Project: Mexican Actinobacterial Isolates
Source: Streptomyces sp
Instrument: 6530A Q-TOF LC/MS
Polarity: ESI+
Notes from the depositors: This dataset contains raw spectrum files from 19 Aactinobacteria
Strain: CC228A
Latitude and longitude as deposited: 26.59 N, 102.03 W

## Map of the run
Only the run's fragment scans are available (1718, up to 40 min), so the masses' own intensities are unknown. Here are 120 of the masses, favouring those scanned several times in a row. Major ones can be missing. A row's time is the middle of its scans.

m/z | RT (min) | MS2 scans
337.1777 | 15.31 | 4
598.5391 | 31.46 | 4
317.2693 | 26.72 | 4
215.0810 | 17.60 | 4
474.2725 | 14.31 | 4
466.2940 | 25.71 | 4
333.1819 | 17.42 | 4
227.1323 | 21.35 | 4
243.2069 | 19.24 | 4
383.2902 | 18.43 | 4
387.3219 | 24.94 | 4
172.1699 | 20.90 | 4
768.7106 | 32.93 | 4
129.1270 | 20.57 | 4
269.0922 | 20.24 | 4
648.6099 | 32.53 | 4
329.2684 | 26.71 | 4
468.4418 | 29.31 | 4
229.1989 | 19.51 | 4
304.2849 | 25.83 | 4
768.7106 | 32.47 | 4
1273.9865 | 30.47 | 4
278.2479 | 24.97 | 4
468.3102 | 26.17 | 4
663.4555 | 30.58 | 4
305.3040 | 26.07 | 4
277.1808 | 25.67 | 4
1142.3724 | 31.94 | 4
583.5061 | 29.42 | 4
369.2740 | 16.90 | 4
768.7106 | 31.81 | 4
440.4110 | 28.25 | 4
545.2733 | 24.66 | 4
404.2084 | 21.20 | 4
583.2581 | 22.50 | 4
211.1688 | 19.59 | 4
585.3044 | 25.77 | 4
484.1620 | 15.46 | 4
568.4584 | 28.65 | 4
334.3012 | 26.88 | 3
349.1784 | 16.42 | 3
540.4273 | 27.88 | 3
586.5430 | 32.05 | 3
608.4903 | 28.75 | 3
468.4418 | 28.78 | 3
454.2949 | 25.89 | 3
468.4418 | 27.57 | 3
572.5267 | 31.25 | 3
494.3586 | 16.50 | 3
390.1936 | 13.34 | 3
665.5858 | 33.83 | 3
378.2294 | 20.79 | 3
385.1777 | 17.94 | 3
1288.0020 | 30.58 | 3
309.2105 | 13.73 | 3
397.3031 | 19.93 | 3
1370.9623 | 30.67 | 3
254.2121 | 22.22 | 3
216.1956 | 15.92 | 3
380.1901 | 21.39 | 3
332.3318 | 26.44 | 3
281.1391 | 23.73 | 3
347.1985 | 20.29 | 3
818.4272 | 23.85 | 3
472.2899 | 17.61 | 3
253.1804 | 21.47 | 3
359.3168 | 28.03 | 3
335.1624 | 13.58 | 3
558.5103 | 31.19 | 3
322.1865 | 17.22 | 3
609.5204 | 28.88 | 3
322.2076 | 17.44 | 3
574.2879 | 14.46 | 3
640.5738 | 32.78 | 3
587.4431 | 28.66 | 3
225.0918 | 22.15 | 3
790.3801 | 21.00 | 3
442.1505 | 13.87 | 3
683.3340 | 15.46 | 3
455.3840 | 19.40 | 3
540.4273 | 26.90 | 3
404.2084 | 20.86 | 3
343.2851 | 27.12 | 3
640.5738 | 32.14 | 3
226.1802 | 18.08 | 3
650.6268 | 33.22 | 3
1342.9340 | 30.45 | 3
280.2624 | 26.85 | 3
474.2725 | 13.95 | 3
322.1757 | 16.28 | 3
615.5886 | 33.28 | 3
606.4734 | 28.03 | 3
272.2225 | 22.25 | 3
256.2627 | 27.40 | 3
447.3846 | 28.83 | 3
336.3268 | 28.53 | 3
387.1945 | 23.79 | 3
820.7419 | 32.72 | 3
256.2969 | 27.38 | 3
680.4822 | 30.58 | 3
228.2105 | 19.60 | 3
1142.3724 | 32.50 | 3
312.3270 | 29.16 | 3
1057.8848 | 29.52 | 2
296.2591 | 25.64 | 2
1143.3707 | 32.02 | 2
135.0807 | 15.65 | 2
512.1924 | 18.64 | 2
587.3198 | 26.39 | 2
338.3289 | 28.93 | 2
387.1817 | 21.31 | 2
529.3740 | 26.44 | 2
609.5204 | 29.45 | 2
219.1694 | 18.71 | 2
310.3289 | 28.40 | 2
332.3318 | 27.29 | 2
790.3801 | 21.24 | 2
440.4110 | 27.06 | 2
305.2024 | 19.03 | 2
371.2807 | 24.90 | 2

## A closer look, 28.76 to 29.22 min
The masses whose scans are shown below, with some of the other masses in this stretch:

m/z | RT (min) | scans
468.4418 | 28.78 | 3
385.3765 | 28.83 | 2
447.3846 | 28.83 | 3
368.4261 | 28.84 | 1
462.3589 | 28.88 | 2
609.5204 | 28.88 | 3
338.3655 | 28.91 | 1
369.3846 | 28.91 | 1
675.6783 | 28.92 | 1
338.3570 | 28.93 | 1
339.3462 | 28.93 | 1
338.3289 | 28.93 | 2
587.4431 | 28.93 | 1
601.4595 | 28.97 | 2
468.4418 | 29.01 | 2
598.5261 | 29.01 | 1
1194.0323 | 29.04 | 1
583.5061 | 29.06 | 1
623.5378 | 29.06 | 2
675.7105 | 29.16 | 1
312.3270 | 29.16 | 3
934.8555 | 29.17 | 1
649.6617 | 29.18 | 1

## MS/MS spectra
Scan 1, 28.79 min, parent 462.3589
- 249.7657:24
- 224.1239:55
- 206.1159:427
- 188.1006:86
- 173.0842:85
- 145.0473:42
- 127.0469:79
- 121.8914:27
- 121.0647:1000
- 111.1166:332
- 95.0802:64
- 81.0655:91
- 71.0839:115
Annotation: Best ion formula, uncertain: C28H48NO4+.
Assigned peaks:
  71.0839: C5H11+
  111.1166: C8H15+
  121.0647: C8H9O+
  206.1159: C12H16NO2+

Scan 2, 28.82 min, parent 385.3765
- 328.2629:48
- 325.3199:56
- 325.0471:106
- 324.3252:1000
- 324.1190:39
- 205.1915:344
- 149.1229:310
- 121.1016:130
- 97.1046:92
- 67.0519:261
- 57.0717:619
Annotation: By mass alone: 57.0717 C4H9+. Candidate ion formulas, none certain: C23H49N2O2+ 0.22.

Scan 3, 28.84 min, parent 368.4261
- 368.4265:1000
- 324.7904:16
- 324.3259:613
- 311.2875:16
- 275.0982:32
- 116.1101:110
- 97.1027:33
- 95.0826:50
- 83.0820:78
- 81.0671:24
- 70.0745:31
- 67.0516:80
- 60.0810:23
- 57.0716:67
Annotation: By mass alone: 97.1027 C7H13+, 57.0716 C4H9+.

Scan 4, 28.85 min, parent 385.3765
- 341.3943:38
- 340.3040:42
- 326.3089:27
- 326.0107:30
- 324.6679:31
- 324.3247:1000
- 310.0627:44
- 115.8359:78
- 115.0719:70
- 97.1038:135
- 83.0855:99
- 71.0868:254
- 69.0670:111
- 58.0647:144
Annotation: By mass alone: 83.0855 C6H11+, 71.0868 C5H11+, 58.0647 C3H8N+.

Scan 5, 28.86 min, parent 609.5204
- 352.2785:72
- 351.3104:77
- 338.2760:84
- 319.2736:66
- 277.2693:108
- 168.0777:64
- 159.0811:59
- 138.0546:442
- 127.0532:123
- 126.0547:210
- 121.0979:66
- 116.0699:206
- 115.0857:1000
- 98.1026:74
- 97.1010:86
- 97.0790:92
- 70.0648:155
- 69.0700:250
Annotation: By mass alone: 116.0699 C5H10NO2+, 115.0857 C5H11N2O+, 97.1010 C7H13+, 70.0648 C4H8N+, 69.0700 C5H9+.

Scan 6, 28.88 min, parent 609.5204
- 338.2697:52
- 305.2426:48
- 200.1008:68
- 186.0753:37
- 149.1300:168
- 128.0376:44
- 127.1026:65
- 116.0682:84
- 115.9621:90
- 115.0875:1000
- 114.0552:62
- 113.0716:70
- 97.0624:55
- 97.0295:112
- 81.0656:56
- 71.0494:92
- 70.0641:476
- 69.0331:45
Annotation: Best ion formula, uncertain: C36H69N2O5+. Likely class: Carboxylic acids and derivatives.
Assigned peaks:
  69.0331: C4H5O+
  70.0641: C4H8N+
  71.0494: C4H7O+
  97.0295: C5H5O2+
  113.0716: C5H9N2O+
  114.0552: C5H8NO2+
  115.0875: C5H11N2O+
  149.1300: C6H17N2O2+
  305.2426: C15H33N2O4+
  338.2697: C20H36NO3+
Candidates for C36H68N2O5 [M+H]+, with the chance of each:
  CCCCCCCCC=CCCCCCCCCCC(=O)OC(CCCC)CCCCCC(=O)NC(CCCN)C(=O)O: 0.06
  CCCCCCC=CCCCCCCCC(=O)OC(CCCCCCC)CCCCCCC(=O)NC(CCCN)C(=O)O: 0.06
  CCCCCC=CCCCCCCCC(=O)OC(CCCCCCCC)CCCCCCC(=O)NC(CCCN)C(=O)O: 0.05
  CCCC=CCCCCCCCC(=O)OC(CCCCCCCCC)CCCCCCCC(=O)NC(CCCN)C(=O)O: 0.05
  CCCCC=CCCCCCCCC(=O)OC(CCCCCCCC)CCCCCCCC(=O)NC(CCCN)C(=O)O: 0.04
  other: 0.74

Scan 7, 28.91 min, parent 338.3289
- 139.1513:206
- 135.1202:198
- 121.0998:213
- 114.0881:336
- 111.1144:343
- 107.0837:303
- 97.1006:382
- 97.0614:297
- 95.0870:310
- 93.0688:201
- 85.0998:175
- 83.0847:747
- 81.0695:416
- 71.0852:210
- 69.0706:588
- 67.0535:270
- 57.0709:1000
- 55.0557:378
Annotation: By mass alone: 97.1006 C7H13+, 95.0870 C7H11+, 85.0998 C6H13+, 83.0847 C6H11+, 71.0852 C5H11+, 69.0706 C5H9+, 57.0709 C4H9+, 55.0557 C4H7+.

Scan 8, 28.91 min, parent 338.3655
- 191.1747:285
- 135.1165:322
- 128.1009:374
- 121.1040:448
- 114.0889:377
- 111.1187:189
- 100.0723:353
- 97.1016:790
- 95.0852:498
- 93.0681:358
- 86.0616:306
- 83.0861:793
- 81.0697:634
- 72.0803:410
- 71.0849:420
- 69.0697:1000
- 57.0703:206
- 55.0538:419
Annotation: By mass alone: 111.1187 C8H15+, 97.1016 C7H13+, 86.0616 C4H8NO+, 83.0861 C6H11+, 72.0803 C4H10N+, 71.0849 C5H11+, 69.0697 C5H9+, 57.0703 C4H9+, 55.0538 C4H7+.

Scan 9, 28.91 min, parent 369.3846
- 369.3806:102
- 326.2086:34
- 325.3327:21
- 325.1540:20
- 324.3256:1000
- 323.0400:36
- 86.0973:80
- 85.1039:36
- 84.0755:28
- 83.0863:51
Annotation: [M+H]+ of C23H48N2O; a weak lead is Stearamidopropyl dimethylamine, CCCCCCCCCCCCCCCCCC(=O)NCCCN(C)C or something close to it. Likely class: Fatty Acyls.
Assigned peaks:
  83.0863: C6H11+
  86.0973: C5H12N+
  324.3256: C21H42NO+ (C2H7N lost)
  369.3806: C23H49N2O+ (precursor)
Candidates for C23H48N2O [M+H]+, with the chance of each:
  Stearamidopropyl dimethylamine, CCCCCCCCCCCCCCCCCC(=O)NCCCN(C)C: 0.45
  N-[3-(dimethylamino)propyl]-16-methylheptadecanamide, CC(C)CCCCCCCCCCCCCCC(=O)NCCCN(C)C: 0.03
  other: 0.52

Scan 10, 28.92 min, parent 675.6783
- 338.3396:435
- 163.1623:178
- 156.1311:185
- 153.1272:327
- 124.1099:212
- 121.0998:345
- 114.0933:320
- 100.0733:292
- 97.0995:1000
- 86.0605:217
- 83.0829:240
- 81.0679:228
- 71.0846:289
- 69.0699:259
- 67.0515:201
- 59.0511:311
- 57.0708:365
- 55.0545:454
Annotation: Candidate ion formulas, none certain: C44H87N2O2+ 0.68. Assuming C44H87N2O2+: fragment formulas: 338.3396 C22H44NO+, 153.1272 C10H17O+, 121.0998 C9H13+, 114.0933 C6H12NO+, 97.0995 C7H13+, 86.0605 C4H8NO+, 71.0846 C5H11+, 69.0699 C5H9+, 59.0511 C3H7O+, 57.0708 C4H9+, 55.0545 C4H7+.

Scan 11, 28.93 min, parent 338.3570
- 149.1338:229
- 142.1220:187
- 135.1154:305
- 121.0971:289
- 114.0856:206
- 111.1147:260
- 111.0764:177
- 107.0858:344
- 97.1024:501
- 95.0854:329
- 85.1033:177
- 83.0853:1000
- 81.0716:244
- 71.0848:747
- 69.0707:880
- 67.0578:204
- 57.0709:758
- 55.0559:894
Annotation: By mass alone: 97.1024 C7H13+, 83.0853 C6H11+, 81.0716 C6H9+, 71.0848 C5H11+, 69.0707 C5H9+, 57.0709 C4H9+, 55.0559 C4H7+.

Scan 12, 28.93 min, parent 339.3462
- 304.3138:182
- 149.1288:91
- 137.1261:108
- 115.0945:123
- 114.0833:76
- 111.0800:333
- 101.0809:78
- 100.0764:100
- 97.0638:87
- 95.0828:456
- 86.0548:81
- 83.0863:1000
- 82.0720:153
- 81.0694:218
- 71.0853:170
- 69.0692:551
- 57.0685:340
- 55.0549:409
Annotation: Best ion formula, uncertain: C22H44NO+. What was isolated is the M+1 isotope of that ion.

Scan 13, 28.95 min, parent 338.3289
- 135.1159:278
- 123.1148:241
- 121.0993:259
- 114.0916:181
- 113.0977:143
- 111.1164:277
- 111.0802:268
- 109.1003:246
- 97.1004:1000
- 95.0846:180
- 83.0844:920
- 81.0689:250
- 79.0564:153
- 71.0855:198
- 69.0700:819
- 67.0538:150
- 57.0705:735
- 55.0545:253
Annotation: By mass alone: 111.1164 C8H15+, 97.1004 C7H13+, 83.0844 C6H11+, 71.0855 C5H11+, 69.0700 C5H9+, 57.0705 C4H9+, 55.0545 C4H7+.

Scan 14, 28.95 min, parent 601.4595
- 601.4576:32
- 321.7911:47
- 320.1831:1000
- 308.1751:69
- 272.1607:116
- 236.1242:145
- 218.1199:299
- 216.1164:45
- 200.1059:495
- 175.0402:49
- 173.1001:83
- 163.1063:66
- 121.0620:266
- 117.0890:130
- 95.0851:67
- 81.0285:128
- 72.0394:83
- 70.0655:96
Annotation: By mass alone: 163.1063 C6H15N2O3+, 70.0655 C4H8N+.

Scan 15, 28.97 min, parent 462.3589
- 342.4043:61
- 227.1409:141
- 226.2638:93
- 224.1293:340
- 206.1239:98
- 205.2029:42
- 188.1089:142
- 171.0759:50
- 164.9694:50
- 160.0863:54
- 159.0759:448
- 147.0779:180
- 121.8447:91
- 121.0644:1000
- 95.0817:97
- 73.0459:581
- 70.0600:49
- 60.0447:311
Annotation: Best ion formula, uncertain: C28H48NO4+. A better scan would help confirm this.
Assigned peaks:
  60.0447: C2H6NO+
  121.0644: C8H9O+
  188.1089: C12H14NO+
  224.1293: C12H18NO3+
  227.1409: C16H19O+

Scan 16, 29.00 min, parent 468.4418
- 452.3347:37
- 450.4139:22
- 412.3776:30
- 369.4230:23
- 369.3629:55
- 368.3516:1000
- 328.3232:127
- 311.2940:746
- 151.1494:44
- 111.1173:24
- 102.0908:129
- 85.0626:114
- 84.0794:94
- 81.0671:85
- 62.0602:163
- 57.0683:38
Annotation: [M+H]+ of C29H57NO3; a weak lead is CCCCCCCCCCCCCCCCCC(=O)OCCN1C(C)(C)CC(O)CC1(C)C or something close to it. Likely class: Fatty Acyls.
Assigned peaks:
  62.0602: C2H8NO+
  84.0794: C5H10N+
  102.0908: C5H12NO+
  151.1494: C11H19+
  311.2940: C20H39O2+
  328.3232: C20H42NO2+
  368.3516: C23H46NO2+
Candidates for C29H57NO3 [M+H]+, with the chance of each:
  CCCCCCCCCCCCCCCCCC(=O)OCCN1C(C)(C)CC(O)CC1(C)C: 0.44
  other: 0.56

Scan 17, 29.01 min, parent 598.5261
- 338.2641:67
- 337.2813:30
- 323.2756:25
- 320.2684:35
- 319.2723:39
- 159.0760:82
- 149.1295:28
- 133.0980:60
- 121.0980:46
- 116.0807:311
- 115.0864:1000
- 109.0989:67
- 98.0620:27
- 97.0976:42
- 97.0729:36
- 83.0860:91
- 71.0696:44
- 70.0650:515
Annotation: Best ion formula, uncertain: C35H69N2O5+. What was isolated is the M+1 isotope of that ion.

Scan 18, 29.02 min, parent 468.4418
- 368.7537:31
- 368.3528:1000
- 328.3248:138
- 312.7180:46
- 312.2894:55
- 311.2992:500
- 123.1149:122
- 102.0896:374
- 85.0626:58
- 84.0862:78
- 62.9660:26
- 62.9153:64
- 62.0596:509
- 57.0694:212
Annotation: [M+H]+ of C29H57NO3; a weak lead is CCCCCCCCCCCCCCCCCC(=O)OCCN1C(C)(C)CC(O)CC1(C)C or something close to it. Likely class: Fatty Acyls.
Assigned peaks:
  57.0694: C4H9+
  62.0596: C2H8NO+
  102.0896: C5H12NO+
  312.2894: C19H38NO2+
  328.3248: C20H42NO2+
  368.3528: C23H46NO2+
Candidates for C29H57NO3 [M+H]+, with the chance of each:
  CCCCCCCCCCCCCCCCCC(=O)OCCN1C(C)(C)CC(O)CC1(C)C: 0.44
  other: 0.56

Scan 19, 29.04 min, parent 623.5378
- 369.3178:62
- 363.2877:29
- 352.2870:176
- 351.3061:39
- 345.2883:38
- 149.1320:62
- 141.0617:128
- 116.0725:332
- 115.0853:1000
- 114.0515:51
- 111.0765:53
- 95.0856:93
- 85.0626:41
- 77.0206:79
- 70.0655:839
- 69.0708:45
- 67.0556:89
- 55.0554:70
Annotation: C37H71N2O5+; most likely C37H70N2O5 as [M+H]+. No structure assigned. Likely class: Carboxylic acids and derivatives.
Assigned peaks:
  55.0554: C4H7+
  67.0556: C5H7+
  69.0708: C5H9+
  70.0655: C4H8N+
  95.0856: C7H11+
  115.0853: C5H11N2O+
  116.0725: C5H10NO2+
  149.1320: C11H17+
  352.2870: C21H38NO3+
Candidates for C37H70N2O5 [M+H]+, with the chance of each:
  CCCCCCC=CCCCCCCCC(=O)OC(CCCCCCCCCCCCC)CC(=O)NC(CCCN)C(=O)O (in silico): 0.12
  CCCCCCC=CCCCCCCCC(=O)OC(CCCCCCCC)CCCCCCC(=O)NC(CCCN)C(=O)O: 0.10
  CCCCCCC=CCCCCCCCC(=O)OC(CCCCCCC)CCCCCCCC(=O)NC(CCCN)C(=O)O (in silico): 0.03
  other: 0.75

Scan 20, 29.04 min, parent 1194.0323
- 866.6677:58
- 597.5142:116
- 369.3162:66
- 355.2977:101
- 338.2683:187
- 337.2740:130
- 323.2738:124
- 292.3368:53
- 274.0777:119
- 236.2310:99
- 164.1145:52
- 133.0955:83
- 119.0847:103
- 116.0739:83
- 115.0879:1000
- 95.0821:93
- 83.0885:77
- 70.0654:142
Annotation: Best ion formula, uncertain: C70H137N4O10+. This ion alone may not settle the call.
Assigned peaks:
  70.0654: C4H8N+
  115.0879: C5H11N2O+
  119.0847: C9H11+
  133.0955: C5H13N2O2+
  274.0777: C7H16NO10+
  323.2738: C24H35+
  369.3162: C26H41O+
  866.6677: C50H92NO10+

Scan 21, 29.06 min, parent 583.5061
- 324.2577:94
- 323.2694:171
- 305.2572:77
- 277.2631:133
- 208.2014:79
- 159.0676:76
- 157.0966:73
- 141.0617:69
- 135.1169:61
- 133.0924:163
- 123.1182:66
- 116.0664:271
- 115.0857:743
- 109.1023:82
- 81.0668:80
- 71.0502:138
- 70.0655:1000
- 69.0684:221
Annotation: C34H67N2O5+; most likely C34H66N2O5 as [M+H]+. No structure assigned. Likely class: Carboxylic acids and derivatives.
Assigned peaks:
  69.0684: C5H9+
  70.0655: C4H8N+
  71.0502: C4H7O+
  109.1023: C8H13+
  115.0857: C5H11N2O+
  123.1182: C9H15+
  135.1169: C10H15+
  157.0966: C7H13N2O2+
  277.2631: C18H33N2+
  305.2572: C19H33N2O+
  323.2694: C19H35N2O2+
Candidates for C34H66N2O5 [M+H]+, with the chance of each:
  5-amino-2-(9-undecanoyloxyoctadecanoylamino)pentanoic acid, CCCCCCCCCCC(=O)OC(CCCCCCCCC)CCCCCCCC(=O)NC(CCCN)C(=O)O: 0.19
  5-amino-2-(9-decanoyloxynonadecanoylamino)pentanoic acid, CCCCCCCCCCC(CCCCCCCC(=O)NC(CCCN)C(=O)O)OC(=O)CCCCCCCCC: 0.10
  5-amino-2-(9-dodecanoyloxyheptadecanoylamino)pentanoic acid, CCCCCCCCCCCC(=O)OC(CCCCCCCC)CCCCCCCC(=O)NC(CCCN)C(=O)O: 0.10
  CCCCCCCCCCCCCCC(=O)OC(CCCCCC)CCCCCCC(=O)NC(CCCN)C(=O)O: 0.07
  5-amino-2-(7-nonadecanoyloxydecanoylamino)pentanoic acid, CCCCCCCCCCCCCCCCCCC(=O)OC(CCC)CCCCCC(=O)NC(CCCN)C(=O)O: 0.05
  other: 0.49

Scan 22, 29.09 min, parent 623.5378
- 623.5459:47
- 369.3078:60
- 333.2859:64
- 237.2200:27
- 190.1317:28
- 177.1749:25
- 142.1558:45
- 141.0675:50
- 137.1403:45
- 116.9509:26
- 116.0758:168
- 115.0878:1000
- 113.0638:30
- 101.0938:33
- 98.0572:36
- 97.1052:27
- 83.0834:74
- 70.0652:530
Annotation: C37H71N2O5+; most likely C37H70N2O5 as [M+H]+. No structure assigned. Likely class: Carboxylic acids and derivatives.
Assigned peaks:
  70.0652: C4H8N+
  115.0878: C5H11N2O+
  141.0675: C6H9N2O2+
  369.3078: C21H41N2O3+
Candidates for C37H70N2O5 [M+H]+, with the chance of each:
  CCCCCCC=CCCCCCCCC(=O)OC(CCCCCCCCCCCCC)CC(=O)NC(CCCN)C(=O)O (in silico): 0.12
  CCCCCCC=CCCCCCCCC(=O)OC(CCCCCCCC)CCCCCCC(=O)NC(CCCN)C(=O)O: 0.10
  CCCCCCC=CCCCCCCCC(=O)OC(CCCCCCC)CCCCCCCC(=O)NC(CCCN)C(=O)O (in silico): 0.03
  other: 0.75

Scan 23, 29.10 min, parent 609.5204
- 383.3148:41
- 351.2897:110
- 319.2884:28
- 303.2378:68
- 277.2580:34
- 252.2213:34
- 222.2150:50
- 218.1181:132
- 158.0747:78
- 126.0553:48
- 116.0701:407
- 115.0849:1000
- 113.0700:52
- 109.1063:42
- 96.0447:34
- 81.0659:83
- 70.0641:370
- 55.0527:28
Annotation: C36H69N2O5+; most likely C36H68N2O5 as [M+H]+. No structure assigned. Likely class: Carboxylic acids and derivatives.
Assigned peaks:
  70.0641: C4H8N+
  113.0700: C5H9N2O+
  115.0849: C5H11N2O+
  116.0701: C5H10NO2+
  126.0553: C6H8NO2+
  218.1181: C13H16NO2+
  383.3148: C23H43O4+
Candidates for C36H68N2O5 [M+H]+, with the chance of each:
  CCCCCCC=CCCCCCCCC(=O)OC(CCCCCCC)CCCCCCC(=O)NC(CCCN)C(=O)O: 0.15
  CCCCCC=CCCCCCCCC(=O)OC(CCCCCCCC)CCCCCCC(=O)NC(CCCN)C(=O)O: 0.04
  CCCCCCC=CCCCCCCCC(=O)OC(CCCCCCCCCCCC)CC(=O)NC(CCCN)C(=O)O (in silico): 0.04
  CCCCCCC=CCCCCCCCC(=O)OC(CCCCCCCC)CCCCCC(=O)NC(CCCN)C(=O)O (in silico): 0.03
  other: 0.74

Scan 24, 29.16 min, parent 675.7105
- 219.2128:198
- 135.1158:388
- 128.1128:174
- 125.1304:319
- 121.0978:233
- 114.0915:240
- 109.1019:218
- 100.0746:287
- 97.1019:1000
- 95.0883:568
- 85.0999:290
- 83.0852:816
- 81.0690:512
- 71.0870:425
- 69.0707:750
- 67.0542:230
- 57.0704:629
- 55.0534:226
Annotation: By mass alone: 109.1019 C8H13+, 97.1019 C7H13+, 85.0999 C6H13+, 83.0852 C6H11+, 71.0870 C5H11+, 69.0707 C5H9+, 57.0704 C4H9+, 55.0534 C4H7+. Candidate ion formulas, none certain: C45H91N2O+ 0.18.

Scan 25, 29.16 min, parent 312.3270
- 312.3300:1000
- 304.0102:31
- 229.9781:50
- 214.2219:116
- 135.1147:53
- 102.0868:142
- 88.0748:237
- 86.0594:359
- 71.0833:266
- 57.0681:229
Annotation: [M+H]+ of C20H41NO; a weak lead is 4-hexadecylmorpholine, CCCCCCCCCCCCCCCCN1CCOCC1 or something close to it.
Assigned peaks:
  57.0681: C4H9+
  86.0594: C4H8NO+
  88.0748: C4H10NO+
  312.3300: C20H42NO+ (precursor)

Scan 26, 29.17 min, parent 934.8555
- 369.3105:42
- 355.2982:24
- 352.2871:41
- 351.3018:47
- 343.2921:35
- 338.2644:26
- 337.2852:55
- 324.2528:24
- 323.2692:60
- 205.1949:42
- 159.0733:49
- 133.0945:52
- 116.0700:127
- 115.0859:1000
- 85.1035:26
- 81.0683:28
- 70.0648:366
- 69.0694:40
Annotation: By mass alone: 116.0700 C5H10NO2+, 115.0859 C5H11N2O+, 70.0648 C4H8N+.

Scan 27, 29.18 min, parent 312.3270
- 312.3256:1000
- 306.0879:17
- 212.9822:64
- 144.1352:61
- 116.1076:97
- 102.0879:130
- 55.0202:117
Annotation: Ion formula C20H42NO+; adduct and structure open. A better scan would help confirm this.

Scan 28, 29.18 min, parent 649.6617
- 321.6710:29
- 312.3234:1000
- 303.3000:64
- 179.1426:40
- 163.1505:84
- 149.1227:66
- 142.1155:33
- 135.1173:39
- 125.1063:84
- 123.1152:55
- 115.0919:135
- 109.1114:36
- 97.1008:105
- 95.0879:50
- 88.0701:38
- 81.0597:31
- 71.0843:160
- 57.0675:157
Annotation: By mass alone: 97.1008 C7H13+, 71.0843 C5H11+. Candidate ion formulas, none certain: C42H85N2O2+ 0.25.

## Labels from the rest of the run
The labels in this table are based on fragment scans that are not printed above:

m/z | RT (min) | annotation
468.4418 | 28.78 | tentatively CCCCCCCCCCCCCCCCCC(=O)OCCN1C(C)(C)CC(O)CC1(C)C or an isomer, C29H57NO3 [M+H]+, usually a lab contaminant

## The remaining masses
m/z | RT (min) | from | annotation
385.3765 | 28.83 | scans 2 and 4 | unknown
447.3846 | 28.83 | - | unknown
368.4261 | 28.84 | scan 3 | unknown
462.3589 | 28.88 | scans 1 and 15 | tentatively C28H48NO4+
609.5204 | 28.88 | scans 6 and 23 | probably C36H68N2O5 [M+H]+
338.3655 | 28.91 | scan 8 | unknown
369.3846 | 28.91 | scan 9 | tentatively Stearamidopropyl dimethylamine or an isomer, C23H48N2O [M+H]+, usually a lab contaminant
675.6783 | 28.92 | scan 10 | unknown
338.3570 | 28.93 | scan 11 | unknown
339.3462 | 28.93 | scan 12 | perhaps an isotope peak of C22H44NO+
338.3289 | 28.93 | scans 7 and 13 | unknown
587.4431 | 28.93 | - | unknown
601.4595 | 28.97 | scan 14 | unknown
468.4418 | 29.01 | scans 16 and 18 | tentatively CCCCCCCCCCCCCCCCCC(=O)OCCN1C(C)(C)CC(O)CC1(C)C or an isomer, C29H57NO3 [M+H]+, usually a lab contaminant
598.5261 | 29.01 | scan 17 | perhaps an isotope peak of C35H69N2O5+
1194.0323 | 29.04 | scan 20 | tentatively C70H137N4O10+
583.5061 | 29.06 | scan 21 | probably C34H66N2O5 [M+H]+
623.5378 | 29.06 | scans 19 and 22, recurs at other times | probably C37H70N2O5 [M+H]+ (perhaps background, or a peak's tail)
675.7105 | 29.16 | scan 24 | unknown
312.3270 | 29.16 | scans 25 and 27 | tentatively 4-hexadecylmorpholine or an isomer, C20H41NO [M+H]+, usually a lab contaminant
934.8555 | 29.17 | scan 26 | unknown
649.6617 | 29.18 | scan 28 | unknown